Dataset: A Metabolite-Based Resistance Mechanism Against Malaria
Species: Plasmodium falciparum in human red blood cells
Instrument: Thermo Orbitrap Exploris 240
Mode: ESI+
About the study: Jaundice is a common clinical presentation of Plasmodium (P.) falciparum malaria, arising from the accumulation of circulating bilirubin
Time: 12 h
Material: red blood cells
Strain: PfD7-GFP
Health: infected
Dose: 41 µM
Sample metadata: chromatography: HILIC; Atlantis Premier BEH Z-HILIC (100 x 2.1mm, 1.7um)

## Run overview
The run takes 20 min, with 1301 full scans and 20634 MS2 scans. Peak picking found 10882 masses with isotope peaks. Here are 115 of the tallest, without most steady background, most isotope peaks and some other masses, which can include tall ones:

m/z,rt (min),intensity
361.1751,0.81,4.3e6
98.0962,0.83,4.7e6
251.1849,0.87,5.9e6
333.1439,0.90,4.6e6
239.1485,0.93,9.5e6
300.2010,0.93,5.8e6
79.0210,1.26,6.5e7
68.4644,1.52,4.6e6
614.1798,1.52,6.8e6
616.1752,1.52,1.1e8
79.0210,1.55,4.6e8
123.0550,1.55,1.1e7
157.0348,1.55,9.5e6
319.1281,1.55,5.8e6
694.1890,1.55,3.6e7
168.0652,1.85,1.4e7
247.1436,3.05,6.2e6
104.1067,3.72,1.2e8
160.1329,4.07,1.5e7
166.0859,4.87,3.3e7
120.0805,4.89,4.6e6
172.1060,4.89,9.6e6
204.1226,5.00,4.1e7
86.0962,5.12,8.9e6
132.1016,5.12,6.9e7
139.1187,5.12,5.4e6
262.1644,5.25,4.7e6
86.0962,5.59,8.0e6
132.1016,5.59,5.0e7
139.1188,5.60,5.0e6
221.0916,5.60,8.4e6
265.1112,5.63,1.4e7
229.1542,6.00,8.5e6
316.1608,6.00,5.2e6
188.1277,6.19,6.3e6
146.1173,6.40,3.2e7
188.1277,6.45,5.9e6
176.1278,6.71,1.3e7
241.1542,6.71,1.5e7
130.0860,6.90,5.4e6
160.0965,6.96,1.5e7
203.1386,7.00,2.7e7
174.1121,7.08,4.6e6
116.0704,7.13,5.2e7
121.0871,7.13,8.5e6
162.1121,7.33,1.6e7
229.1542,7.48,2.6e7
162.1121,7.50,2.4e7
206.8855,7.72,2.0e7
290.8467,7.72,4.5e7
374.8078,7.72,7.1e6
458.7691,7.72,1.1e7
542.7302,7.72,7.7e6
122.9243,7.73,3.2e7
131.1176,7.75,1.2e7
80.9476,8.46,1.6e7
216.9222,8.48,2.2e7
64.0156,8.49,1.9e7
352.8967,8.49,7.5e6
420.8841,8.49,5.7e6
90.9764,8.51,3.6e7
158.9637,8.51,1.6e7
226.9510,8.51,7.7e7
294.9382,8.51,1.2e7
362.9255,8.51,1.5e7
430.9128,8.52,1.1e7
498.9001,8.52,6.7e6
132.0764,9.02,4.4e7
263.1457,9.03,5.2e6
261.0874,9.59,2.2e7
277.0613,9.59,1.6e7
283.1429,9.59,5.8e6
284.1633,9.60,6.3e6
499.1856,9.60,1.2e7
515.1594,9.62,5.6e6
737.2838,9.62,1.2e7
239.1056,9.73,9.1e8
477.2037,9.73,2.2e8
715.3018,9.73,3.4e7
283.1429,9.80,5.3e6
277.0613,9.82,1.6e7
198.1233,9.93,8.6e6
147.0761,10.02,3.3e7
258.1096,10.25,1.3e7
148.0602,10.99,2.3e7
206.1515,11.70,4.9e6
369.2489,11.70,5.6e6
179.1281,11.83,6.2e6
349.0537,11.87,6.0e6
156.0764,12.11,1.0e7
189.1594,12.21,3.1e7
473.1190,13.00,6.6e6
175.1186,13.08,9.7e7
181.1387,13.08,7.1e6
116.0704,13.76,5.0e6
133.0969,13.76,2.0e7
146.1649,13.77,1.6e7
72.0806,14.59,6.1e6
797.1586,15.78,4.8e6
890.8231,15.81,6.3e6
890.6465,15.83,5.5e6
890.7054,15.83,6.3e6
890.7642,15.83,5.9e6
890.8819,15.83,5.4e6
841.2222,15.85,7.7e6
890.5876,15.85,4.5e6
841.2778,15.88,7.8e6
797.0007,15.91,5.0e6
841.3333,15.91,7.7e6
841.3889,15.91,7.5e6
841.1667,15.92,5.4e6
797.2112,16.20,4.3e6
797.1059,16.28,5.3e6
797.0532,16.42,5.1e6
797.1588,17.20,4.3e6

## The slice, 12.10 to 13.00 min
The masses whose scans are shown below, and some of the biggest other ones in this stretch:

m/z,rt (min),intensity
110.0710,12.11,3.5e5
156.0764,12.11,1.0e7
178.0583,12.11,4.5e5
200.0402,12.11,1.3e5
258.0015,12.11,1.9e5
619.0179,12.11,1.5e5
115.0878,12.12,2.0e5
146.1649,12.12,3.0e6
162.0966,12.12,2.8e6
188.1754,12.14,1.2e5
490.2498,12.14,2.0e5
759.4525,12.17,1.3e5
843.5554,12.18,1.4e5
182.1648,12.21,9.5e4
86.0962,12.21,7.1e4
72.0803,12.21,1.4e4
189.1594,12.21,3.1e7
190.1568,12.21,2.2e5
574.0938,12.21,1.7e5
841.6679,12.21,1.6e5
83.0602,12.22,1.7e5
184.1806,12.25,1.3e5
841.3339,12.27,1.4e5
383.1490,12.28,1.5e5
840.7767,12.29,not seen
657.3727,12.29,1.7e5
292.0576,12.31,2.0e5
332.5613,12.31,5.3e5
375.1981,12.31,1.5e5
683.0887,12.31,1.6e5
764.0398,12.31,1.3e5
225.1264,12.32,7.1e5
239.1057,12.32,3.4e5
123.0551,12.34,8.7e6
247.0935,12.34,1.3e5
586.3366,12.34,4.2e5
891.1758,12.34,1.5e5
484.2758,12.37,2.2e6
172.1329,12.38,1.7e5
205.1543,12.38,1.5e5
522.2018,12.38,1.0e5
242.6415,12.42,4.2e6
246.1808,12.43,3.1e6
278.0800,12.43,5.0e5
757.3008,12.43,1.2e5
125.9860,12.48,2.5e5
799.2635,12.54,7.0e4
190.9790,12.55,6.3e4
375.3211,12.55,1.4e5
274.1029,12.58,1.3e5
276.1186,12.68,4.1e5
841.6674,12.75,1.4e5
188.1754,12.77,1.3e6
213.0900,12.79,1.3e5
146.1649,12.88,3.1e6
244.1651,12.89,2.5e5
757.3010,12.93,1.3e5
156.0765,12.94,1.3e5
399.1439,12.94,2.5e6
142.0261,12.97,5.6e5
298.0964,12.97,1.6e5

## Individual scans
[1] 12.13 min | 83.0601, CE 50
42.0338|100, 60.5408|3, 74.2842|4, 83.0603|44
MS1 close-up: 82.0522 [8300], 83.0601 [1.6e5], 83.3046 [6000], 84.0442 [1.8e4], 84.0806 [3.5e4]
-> The ion is C4H7N2+. A better scan would help confirm this. Estimated probability 0.97.
Peak formulas, by exact mass: m/z 42.0338 C2H4N+ loss of C2H3N | m/z 83.0603 precursor

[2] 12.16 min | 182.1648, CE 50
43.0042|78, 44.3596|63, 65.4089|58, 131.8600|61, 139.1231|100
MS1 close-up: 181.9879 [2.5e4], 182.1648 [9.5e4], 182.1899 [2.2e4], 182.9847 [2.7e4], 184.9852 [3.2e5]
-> Best ion formula, uncertain: C10H20N3+. Much of the strong signal is not assigned to this ion.

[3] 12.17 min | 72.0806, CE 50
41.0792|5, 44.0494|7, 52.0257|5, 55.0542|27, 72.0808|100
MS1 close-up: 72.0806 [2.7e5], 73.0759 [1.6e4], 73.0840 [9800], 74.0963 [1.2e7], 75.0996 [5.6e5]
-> Ion C4H10N+, likely [M+H]+ of C4H9N; structure open. Estimated probability 0.85.
Candidates for C4H9N [M+H]+, with the chance of each: Pyrrolidine, C1CCNC1, p=18% | other, p=82%
Peak formulas, by exact mass: m/z 44.0494 C2H6N+ loss of C2H4 | m/z 55.0542 C4H7+ loss of NH3 | m/z 72.0808 precursor

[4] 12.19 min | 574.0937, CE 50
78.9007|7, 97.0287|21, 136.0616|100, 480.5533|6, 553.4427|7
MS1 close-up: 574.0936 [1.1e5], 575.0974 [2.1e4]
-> Ion C16H26N5O14P2+, likely [M+H]+ of C16H25N5O14P2; structure open. Estimated probability 0.71.
Candidates for C16H25N5O14P2 [M+H]+, with the chance of each: CC1OC(OP(=O)(O)OP(=O)(O)OCC2OC(n3cnc4c(N)ncnc43)C(O)C2O)C(O)C(O)C1O, p=37% | Nc1ncnc2c1ncn2C1OC(COP(=O)(O)OP(=O)(O)C2OC(CO)C(O)C(O)C2O)C(O)C1O, p=8% | CC(OP(=O)(OCC1OC(n2cnc3c(N)ncnc32)C(O)C1O)OP(=O)(O)O)C(O)C(O)C(O)C=O, p=5% | other, p=50%
Peak formulas, by exact mass: m/z 97.0287 C5H5O2+ | m/z 136.0616 C5H6N5+

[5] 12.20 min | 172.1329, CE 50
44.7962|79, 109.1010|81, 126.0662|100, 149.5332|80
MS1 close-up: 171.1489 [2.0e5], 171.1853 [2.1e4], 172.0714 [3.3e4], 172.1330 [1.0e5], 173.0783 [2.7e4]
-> The ion is C9H18NO2+. A better scan would help confirm this.

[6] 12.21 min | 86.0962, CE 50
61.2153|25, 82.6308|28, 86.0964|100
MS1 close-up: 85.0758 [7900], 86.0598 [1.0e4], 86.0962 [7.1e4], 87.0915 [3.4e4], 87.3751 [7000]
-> The ion is C5H12N+. A better scan would help confirm this.

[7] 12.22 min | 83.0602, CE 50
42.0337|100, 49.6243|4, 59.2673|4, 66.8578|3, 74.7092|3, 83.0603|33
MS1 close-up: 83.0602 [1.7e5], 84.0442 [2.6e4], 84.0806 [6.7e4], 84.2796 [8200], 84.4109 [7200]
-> The ion is C4H7N2+. A better scan would help confirm this. Estimated probability 0.98.
Peak formulas, by exact mass: m/z 42.0337 C2H4N+ loss of C2H3N | m/z 83.0603 precursor

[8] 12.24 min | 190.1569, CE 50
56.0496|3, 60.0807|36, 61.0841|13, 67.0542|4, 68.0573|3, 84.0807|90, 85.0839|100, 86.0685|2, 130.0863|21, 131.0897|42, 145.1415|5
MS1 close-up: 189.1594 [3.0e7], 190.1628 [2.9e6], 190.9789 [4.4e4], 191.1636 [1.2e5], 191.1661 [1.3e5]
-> Fragments with one fitting formula: 130.0863 C6H12NO2+, 84.0807 C5H10N+, 60.0807 C3H10N+. Possible markers: 84.0807 (lysine or pipecolate immonium). No confident formula. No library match. The spectrum may be mixed.

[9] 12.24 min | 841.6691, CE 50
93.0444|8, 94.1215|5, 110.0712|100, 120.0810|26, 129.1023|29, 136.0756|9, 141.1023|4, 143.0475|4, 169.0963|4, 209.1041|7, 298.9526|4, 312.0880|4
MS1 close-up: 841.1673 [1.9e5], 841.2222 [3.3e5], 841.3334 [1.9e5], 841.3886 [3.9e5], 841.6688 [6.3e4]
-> Fragments with one fitting formula: 136.0756 C8H10NO+, 129.1023 C6H13N2O+, 120.0810 C8H10N+, 110.0712 C5H8N3+, 93.0444 C5H5N2+. Possible markers: 120.0810 (phenylalanine immonium), 110.0712 (histidine immonium). No confident formula. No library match. The spectrum may be mixed.

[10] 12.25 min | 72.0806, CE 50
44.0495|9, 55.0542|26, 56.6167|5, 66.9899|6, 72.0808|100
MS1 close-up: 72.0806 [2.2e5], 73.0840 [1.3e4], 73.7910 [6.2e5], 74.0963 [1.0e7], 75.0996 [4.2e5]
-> Ion C4H10N+, likely [M+H]+ of C4H9N; structure open. Estimated probability 0.83.
Candidates for C4H9N [M+H]+, with the chance of each: Pyrrolidine, C1CCNC1, p=18% | N-methylprop-1-en-2-amine, C=C(C)NC, p=4% | but-1-en-2-amine, C=C(N)CC, p=4% | other, p=74%
Peak formulas, by exact mass: m/z 44.0495 C2H6N+ loss of C2H4 | m/z 55.0542 C4H7+ loss of NH3 | m/z 72.0808 precursor

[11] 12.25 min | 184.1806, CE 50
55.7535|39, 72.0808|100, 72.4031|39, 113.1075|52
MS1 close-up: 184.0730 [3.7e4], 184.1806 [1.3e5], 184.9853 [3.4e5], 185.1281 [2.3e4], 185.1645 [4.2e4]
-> The ion is C10H22N3+. Estimated probability 1.00.
Peak formulas, by exact mass: m/z 72.0808 C4H10N+ | m/z 113.1075 C6H13N2+ loss of C4H9N

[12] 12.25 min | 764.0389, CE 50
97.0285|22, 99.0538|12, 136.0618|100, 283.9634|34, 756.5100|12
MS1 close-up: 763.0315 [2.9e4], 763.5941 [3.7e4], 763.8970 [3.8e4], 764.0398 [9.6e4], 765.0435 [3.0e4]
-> Fragments with one fitting formula: 136.0618 C5H6N5+, 97.0285 C5H5O2+. Possible markers: 136.0618 (protonated adenine). No confident formula. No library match.

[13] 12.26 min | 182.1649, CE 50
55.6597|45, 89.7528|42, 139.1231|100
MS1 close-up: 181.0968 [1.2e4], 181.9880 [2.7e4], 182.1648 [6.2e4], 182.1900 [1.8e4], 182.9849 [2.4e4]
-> The ion is C10H20N3+. A better scan would help confirm this. Estimated probability 0.98.
Peak formulas, by exact mass: m/z 139.1231 C8H15N2+ loss of C2H5N

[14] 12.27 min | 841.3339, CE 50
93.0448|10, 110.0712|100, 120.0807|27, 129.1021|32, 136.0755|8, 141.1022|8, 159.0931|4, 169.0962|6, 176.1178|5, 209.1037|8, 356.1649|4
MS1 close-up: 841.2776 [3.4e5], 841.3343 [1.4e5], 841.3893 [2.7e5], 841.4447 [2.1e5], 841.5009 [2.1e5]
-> Fragments with one fitting formula: 141.1022 C7H13N2O+, 136.0755 C8H10NO+, 129.1021 C6H13N2O+, 120.0807 C8H10N+, 110.0712 C5H8N3+, 93.0448 C5H5N2+. Possible markers: 120.0807 (phenylalanine immonium), 110.0712 (histidine immonium). No confident formula. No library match. The spectrum may be mixed.

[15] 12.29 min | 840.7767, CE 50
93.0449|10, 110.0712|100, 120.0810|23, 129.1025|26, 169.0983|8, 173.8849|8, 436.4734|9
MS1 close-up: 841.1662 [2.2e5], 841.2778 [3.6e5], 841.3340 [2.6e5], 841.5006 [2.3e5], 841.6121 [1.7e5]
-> Fragments with one fitting formula: 129.1025 C6H13N2O+, 120.0810 C8H10N+, 110.0712 C5H8N3+, 93.0449 C5H5N2+. Possible markers: 120.0810 (phenylalanine immonium), 110.0712 (histidine immonium). No confident formula. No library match.

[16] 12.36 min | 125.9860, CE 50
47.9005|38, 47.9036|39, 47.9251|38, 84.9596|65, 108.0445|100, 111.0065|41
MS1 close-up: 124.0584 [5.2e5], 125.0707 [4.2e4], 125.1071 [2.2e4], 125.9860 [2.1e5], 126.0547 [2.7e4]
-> Likely inorganic or metal-containing ion. Estimated probability 0.65.

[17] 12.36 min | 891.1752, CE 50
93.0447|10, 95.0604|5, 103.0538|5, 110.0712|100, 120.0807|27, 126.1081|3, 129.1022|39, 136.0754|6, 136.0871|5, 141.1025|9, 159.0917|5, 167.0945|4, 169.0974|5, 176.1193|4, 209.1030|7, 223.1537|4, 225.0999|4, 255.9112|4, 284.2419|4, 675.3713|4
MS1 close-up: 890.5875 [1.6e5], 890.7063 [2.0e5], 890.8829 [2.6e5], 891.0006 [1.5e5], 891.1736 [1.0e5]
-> Fragments with one fitting formula: 169.0974 C8H13N2O2+, 141.1025 C7H13N2O+, 136.0754 C8H10NO+, 129.1022 C6H13N2O+, 120.0807 C8H10N+, 110.0712 C5H8N3+, 103.0538 C8H7+, 93.0447 C5H5N2+. Possible markers: 120.0807 (phenylalanine immonium), 110.0712 (histidine immonium). No confident formula. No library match. The spectrum may be mixed.

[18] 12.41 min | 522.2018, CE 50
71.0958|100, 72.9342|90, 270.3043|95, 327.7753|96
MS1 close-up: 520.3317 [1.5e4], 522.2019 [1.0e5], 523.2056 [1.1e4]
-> Best ion formula, uncertain: C18H36NO16+. Much of the strong signal is not assigned to this ion.

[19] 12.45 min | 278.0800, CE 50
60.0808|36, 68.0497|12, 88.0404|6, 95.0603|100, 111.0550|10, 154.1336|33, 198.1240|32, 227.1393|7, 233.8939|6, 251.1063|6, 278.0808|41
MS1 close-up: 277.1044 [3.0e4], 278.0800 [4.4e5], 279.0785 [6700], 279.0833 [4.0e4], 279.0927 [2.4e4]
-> Ion C9H16N3O5S+, likely [M]+ of C9H16N3O5S; structure open. Estimated probability 0.93.
Candidates, with the chance of each: C[N+](C)(C)C(Cc1cnc(S(=O)(=O)O)[nH]1)C(=O)[O-] as [M]+, p=15% | C[N+](C)(C)C(Cc1cn(S(=O)(=O)O)cn1)C(=O)O as [M]+ (in silico), p=9% | other, p=76%
Peak formulas, by exact mass: m/z 60.0808 C3H10N+ | m/z 68.0497 C4H6N+ | m/z 95.0603 C5H7N2+ | m/z 111.0550 C5H7N2O+ | m/z 154.1336 C8H16N3+ | m/z 198.1240 C9H16N3O2+ loss of SO3 | m/z 278.0808 precursor

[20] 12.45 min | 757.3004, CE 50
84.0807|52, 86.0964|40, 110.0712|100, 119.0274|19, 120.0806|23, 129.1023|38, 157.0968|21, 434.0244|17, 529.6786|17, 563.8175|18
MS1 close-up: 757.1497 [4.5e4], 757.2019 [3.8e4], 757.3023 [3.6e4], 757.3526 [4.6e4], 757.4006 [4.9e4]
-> Fragments with one fitting formula: 157.0968 C7H13N2O2+, 129.1023 C6H13N2O+, 120.0806 C8H10N+, 110.0712 C5H8N3+, 86.0964 C5H12N+, 84.0807 C5H10N+. Possible markers: 120.0806 (phenylalanine immonium), 110.0712 (histidine immonium), 86.0964 (leucine or isoleucine immonium). No confident formula. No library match. The spectrum may be mixed.

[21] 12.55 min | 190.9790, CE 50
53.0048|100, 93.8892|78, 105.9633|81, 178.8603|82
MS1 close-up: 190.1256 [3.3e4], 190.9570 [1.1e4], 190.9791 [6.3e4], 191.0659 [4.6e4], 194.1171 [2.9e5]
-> Likely inorganic or metal-containing ion. Estimated probability 0.65.

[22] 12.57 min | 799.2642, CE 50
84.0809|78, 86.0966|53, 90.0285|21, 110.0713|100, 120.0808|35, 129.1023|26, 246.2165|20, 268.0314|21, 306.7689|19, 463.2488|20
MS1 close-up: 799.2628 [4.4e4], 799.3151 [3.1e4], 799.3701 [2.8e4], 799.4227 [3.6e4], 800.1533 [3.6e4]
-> Fragments with one fitting formula: 129.1023 C6H13N2O+, 120.0808 C8H10N+, 110.0713 C5H8N3+, 86.0966 C5H12N+, 84.0809 C5H10N+. Possible markers: 120.0808 (phenylalanine immonium), 110.0713 (histidine immonium), 86.0966 (leucine or isoleucine immonium). No confident formula. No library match. The spectrum may be mixed.

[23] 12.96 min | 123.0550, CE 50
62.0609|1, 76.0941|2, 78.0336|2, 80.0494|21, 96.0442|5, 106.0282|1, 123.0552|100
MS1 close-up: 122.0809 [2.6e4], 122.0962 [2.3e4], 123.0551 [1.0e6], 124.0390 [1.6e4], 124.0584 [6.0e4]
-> [M+H]+ of C6H6N2O, probably Nicotinamide, NC(=O)c1cccnc1. Estimated probability 0.71.
Candidates for C6H6N2O [M+H]+, with the chance of each: Nicotinamide, NC(=O)c1cccnc1, p=71% | other, p=29%
Peak formulas, by exact mass: m/z 78.0336 C5H4N+ loss of CH3NO | m/z 80.0494 C5H6N+ loss of HNCO | m/z 96.0442 C5H6NO+ loss of HCN | m/z 123.0552 precursor

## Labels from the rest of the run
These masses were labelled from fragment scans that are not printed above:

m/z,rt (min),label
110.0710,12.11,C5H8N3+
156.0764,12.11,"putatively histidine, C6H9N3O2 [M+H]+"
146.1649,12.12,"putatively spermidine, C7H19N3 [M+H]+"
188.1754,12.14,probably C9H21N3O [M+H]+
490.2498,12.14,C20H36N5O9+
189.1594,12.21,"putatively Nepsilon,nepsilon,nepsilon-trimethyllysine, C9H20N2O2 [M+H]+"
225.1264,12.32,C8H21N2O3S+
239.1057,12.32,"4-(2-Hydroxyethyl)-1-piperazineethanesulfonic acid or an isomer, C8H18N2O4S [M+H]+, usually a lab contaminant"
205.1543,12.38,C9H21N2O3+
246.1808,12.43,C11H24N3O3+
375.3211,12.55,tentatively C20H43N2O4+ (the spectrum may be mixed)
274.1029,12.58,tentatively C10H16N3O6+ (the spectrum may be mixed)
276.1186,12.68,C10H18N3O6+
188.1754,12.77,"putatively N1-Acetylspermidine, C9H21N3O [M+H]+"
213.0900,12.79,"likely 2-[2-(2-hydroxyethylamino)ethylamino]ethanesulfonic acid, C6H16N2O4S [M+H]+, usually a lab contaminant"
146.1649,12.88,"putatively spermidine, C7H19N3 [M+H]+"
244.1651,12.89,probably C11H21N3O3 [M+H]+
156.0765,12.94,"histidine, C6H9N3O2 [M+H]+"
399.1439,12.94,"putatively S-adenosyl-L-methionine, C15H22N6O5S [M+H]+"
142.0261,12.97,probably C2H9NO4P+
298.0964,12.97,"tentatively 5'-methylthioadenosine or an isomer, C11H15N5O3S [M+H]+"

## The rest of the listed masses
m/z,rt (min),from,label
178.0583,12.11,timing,probably [M+Na]+ of the molecule that gives 156.0764 (putatively histidine)
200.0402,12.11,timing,probably [M+2Na-H]+ of the molecule that gives 156.0764 (putatively histidine)
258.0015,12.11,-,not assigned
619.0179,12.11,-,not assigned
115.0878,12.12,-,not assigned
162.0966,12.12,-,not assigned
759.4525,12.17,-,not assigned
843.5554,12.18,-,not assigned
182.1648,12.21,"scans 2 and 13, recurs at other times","tentatively C10H20N3+ (the spectrum may be mixed) (perhaps background, or a peak's tail)"
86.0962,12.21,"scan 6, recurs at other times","probably C5H12N+ (perhaps background, or a peak's tail)"
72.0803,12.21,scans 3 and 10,probably C4H9N [M+H]+
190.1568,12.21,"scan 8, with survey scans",probably an isotope peak of 189.1594
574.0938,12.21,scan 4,probably C16H25N5O14P2 [M+H]+
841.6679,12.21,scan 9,not assigned
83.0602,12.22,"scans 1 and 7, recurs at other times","probably C4H7N2+ (perhaps background, or a peak's tail)"
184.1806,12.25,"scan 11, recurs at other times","C10H22N3+ (perhaps background, or a peak's tail)"
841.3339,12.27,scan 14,not assigned
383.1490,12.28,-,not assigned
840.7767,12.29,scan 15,not assigned
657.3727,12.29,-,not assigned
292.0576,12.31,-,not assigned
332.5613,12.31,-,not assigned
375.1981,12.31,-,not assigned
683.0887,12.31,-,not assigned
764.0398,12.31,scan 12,not assigned
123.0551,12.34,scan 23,"likely Nicotinamide, C6H6N2O [M+H]+"
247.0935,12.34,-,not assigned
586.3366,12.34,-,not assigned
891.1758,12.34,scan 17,not assigned
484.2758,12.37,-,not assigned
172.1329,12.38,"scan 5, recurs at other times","probably C9H18NO2+ (perhaps background, or a peak's tail)"
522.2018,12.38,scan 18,tentatively C18H36NO16+ (the spectrum may be mixed)
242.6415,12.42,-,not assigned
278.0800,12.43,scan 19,probably C9H16N3O5S [M]+
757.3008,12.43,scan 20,not assigned
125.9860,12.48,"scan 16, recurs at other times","probably an inorganic or metal-containing ion (perhaps background, or a peak's tail)"
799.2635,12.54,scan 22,not assigned
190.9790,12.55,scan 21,probably an inorganic or metal-containing ion
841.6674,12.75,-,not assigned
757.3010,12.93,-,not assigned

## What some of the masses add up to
- At 12.11 min, 3 masses probably come from one molecule, putatively histidine (C6H9N3O2): 156.0764 [M+H]+, 178.0583 [M+Na]+ and 200.0402 [M+2Na-H]+.